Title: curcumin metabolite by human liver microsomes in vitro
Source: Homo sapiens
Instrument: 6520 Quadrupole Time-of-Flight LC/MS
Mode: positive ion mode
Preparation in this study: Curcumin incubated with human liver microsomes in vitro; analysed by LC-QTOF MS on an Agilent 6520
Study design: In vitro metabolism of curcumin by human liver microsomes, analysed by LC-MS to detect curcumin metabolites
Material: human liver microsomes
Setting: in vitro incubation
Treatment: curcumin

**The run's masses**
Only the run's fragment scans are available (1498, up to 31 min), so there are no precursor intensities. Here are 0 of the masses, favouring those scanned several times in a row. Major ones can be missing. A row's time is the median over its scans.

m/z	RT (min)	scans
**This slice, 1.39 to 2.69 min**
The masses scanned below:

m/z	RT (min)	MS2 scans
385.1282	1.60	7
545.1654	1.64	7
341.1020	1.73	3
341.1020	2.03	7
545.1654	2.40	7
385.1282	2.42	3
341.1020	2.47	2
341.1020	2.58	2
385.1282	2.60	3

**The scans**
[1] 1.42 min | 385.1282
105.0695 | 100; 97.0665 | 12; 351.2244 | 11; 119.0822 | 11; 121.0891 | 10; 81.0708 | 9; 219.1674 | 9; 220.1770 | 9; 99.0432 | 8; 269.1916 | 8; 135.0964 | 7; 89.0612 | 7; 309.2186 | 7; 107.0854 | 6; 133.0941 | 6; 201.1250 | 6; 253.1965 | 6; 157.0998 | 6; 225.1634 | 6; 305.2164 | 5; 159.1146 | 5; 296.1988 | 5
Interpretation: Ion formula probably C21H21O7+.
Peak assignments:
- m/z 157.0998 C12H13+
- m/z 107.0854 C8H11+
- m/z 105.0695 C8H9+
- m/z 99.0432 C5H7O2+

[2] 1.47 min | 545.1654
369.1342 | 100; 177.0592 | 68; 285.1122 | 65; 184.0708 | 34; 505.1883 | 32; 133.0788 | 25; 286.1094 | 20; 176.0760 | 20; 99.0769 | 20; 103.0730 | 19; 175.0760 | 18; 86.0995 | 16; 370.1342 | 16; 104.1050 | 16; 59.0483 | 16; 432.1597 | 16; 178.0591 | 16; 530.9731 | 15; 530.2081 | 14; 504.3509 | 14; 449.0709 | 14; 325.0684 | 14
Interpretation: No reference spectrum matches. Formula: undetermined. Precursor loses C6H8O6 to 369.1342. Low-mass fragments fit 59.0483 C3H7O+.

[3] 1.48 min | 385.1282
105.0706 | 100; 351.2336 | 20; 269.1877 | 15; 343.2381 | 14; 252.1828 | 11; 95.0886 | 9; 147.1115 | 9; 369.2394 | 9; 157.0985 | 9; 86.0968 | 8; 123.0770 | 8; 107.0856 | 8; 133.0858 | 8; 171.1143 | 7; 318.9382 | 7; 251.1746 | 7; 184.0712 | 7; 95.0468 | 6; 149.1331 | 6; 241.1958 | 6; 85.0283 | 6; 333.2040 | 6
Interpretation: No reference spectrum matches. Formula: undetermined. Low-mass fragments fit 149.1331 C11H17+, 147.1115 C6H15N2O2+, 133.0858 C6H13O3+, 107.0856 C8H11+, 86.0968 C5H12N+, 85.0283 C4H5O2+.

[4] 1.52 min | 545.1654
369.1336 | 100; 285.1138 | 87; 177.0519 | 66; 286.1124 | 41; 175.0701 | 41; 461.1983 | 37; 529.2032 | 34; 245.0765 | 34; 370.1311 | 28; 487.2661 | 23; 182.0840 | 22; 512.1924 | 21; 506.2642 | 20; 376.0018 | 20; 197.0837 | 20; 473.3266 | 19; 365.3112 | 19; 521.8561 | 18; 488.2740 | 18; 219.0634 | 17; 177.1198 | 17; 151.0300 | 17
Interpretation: Ion formula probably C27H29O12+. A better scan would help confirm this. Some main peaks are unassigned, so the spectrum may be mixed.

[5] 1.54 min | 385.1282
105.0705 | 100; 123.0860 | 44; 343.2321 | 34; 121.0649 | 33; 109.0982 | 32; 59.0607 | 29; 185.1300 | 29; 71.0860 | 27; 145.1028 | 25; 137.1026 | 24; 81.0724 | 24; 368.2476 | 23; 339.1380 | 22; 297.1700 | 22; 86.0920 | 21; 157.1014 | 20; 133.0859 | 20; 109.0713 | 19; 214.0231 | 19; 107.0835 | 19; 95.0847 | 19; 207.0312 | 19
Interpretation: Ion formula probably C21H21O7+. A better scan would help confirm this. Some main peaks are unassigned, so the spectrum may be mixed.

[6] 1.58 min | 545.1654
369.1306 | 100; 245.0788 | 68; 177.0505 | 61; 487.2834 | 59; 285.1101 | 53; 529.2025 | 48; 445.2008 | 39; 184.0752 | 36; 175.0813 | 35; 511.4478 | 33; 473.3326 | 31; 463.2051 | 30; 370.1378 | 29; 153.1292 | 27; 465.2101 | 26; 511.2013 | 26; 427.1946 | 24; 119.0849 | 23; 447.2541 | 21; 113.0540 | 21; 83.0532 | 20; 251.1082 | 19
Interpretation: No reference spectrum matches. Formula: undetermined. Precursor loses C6H8O6 to 369.1306. Low-mass fragments fit 119.0849 C9H11+.

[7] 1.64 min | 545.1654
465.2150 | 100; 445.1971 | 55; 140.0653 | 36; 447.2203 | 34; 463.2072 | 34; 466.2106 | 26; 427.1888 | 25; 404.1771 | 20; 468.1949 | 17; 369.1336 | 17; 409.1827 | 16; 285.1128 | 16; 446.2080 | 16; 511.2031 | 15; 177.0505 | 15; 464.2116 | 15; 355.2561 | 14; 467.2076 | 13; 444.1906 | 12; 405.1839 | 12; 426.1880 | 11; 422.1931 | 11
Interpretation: Ion formula probably C27H29O12+. A better scan would help confirm this. Some main peaks are unassigned, so the spectrum may be mixed.

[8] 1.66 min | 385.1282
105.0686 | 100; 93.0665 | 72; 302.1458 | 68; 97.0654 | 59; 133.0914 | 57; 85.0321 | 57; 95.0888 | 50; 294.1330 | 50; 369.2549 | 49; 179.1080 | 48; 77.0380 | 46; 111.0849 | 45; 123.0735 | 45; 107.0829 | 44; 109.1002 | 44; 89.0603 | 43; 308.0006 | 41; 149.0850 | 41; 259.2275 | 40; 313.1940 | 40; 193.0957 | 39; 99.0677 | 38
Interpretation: Ion formula probably C21H21O7+. A better scan would help confirm this. Some main peaks are unassigned, so the spectrum may be mixed.

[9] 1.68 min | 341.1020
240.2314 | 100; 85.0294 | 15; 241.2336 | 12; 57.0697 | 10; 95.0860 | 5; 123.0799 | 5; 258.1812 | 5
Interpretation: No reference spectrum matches. Formula: undetermined. Low-mass fragments fit 95.0860 C7H11+, 57.0697 C4H9+.

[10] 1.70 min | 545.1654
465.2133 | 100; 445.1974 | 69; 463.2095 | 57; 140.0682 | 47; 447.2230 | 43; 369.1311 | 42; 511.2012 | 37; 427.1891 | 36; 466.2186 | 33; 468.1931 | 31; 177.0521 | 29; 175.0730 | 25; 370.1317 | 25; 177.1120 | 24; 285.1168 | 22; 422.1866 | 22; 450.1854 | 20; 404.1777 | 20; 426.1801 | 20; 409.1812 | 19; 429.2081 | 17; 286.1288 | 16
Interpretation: Ion formula probably C27H29O12+. A better scan would help confirm this. Some main peaks are unassigned, so the spectrum may be mixed.

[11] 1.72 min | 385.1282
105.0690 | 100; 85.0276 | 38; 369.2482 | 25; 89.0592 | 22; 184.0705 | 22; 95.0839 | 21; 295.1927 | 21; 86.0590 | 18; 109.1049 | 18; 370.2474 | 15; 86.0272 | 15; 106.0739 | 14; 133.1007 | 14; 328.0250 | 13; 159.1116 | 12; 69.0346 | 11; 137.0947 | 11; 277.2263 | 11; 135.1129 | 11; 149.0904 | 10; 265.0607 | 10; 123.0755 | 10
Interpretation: Ion formula probably C21H21O7+. Some main peaks are unassigned, so the spectrum may be mixed.

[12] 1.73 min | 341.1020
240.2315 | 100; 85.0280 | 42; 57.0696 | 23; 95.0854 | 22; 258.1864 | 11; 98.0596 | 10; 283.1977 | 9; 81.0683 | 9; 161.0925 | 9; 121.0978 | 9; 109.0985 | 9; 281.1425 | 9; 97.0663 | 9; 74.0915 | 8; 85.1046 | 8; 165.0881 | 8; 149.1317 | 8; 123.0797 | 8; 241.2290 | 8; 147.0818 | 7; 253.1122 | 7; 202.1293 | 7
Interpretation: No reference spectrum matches. Formula: undetermined. Low-mass fragments fit 95.0854 C7H11+, 85.0280 C4H5O2+, 57.0696 C4H9+.

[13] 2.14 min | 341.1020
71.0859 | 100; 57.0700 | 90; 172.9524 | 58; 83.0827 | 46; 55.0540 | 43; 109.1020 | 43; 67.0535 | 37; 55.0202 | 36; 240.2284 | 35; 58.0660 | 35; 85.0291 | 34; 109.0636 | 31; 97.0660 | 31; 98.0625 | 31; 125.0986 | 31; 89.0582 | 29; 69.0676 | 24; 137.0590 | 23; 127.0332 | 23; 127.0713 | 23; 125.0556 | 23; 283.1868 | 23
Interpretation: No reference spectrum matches. Formula: undetermined. Low-mass fragments fit 85.0291 C4H5O2+, 71.0859 C5H11+, 67.0535 C5H7+, 58.0660 C3H8N+, 57.0700 C4H9+, 55.0540 C4H7+.

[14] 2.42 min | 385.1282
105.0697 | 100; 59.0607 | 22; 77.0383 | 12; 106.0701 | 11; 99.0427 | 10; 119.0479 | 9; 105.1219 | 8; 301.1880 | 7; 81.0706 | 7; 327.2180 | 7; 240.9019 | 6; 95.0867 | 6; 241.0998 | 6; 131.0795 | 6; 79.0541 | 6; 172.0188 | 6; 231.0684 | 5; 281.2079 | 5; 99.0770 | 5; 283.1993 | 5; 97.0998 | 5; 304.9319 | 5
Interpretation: Ion formula probably C21H21O7+.
Peak assignments:
- m/z 241.0998 C19H13+
- m/z 119.0479 C8H7O+
- m/z 105.0697 C8H9+
- m/z 81.0706 C6H9+
- m/z 79.0541 C6H7+
- m/z 77.0383 C6H5+

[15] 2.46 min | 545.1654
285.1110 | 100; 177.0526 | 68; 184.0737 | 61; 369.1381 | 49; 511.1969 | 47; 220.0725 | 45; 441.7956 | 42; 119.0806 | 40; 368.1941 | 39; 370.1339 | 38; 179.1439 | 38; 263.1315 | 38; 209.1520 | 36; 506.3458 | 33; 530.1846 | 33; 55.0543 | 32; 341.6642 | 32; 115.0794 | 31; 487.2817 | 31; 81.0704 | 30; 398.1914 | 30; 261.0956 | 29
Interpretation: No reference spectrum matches. Formula: undetermined. Low-mass fragments fit 119.0806 C4H11N2O2+, 81.0704 C6H9+, 55.0543 C4H7+.

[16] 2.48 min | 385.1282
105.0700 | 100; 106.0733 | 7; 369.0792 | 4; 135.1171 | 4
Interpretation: Ion formula probably C21H21O7+.
Peak assignments:
- m/z 135.1171 C10H15+
- m/z 105.0700 C8H9+

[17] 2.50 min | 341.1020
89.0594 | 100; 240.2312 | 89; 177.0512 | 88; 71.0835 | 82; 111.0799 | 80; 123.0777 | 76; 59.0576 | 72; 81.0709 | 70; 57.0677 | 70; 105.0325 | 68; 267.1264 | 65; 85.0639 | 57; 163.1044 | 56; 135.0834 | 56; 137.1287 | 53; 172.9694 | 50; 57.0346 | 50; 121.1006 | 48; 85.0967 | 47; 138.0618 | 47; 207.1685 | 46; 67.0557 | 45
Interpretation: Ion formula probably C19H17O6+. Some main peaks are unassigned, so the spectrum may be mixed.

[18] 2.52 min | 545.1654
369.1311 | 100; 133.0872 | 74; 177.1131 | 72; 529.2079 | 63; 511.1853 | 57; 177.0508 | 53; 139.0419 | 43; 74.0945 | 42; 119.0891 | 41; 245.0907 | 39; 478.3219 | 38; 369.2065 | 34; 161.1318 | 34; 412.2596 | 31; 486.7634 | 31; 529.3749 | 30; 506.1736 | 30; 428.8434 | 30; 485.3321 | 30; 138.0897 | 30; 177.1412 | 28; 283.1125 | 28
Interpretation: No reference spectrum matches. Formula candidates: C24H34KN4O4S2+, score 0.49. Precursor loses C6H8O6 to 369.1311. Low-mass fragments fit 161.1318 C12H17+.

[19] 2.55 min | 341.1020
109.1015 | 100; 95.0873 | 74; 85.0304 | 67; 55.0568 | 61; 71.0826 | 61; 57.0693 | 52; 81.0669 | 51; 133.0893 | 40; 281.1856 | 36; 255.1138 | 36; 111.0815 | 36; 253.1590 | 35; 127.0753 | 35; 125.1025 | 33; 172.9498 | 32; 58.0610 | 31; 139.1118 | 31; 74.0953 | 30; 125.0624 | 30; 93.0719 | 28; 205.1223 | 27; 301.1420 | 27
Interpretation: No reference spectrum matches. Formula: undetermined. Low-mass fragments fit 139.1118 C9H15O+, 127.0753 C7H11O2+, 109.1015 C8H13+, 74.0953 C4H12N+, 57.0693 C4H9+.

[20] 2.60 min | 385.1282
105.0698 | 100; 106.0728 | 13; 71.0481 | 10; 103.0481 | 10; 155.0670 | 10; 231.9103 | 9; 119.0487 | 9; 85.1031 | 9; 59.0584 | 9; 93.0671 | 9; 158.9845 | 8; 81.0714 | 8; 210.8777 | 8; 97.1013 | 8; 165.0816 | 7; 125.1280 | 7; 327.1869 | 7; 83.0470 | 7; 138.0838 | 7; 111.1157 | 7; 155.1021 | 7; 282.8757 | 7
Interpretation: Ion formula probably C21H21O7+.
Peak assignments:
- m/z 119.0487 C8H7O+
- m/z 105.0698 C8H9+
- m/z 97.1013 C7H13+
- m/z 71.0481 C4H7O+

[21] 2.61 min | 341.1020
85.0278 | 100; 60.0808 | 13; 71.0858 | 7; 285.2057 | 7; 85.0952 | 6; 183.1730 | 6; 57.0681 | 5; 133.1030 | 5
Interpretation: Ion formula probably C19H17O6+.
Peak assignments:
- m/z 85.0278 C4H5O2+

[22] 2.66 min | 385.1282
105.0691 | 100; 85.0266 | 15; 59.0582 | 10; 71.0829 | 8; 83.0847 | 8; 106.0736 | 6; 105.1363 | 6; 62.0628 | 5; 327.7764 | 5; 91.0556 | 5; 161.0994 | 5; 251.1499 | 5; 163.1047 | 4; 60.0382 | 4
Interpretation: Ion formula probably C21H21O7+.
Peak assignments:
- m/z 105.0691 C8H9+
- m/z 83.0847 C6H11+

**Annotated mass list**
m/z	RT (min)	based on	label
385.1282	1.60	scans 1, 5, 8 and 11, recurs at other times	tentatively C21H21O7+ (perhaps background, or a peak's tail)
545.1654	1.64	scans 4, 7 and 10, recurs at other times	tentatively C27H29O12+ (the spectrum may be mixed) (perhaps background, or a peak's tail)
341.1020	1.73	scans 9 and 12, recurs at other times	no label (perhaps background, or a peak's tail)
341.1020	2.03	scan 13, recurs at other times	no label (perhaps background, or a peak's tail)
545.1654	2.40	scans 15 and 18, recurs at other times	no label (perhaps background, or a peak's tail)
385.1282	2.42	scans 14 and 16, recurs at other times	tentatively C21H21O7+ (perhaps background, or a peak's tail)
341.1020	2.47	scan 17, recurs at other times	tentatively C19H17O6+ (the spectrum may be mixed) (perhaps background, or a peak's tail)
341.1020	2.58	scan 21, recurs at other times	tentatively C19H17O6+ (perhaps background, or a peak's tail)
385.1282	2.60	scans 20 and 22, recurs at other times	tentatively C21H21O7+ (perhaps background, or a peak's tail)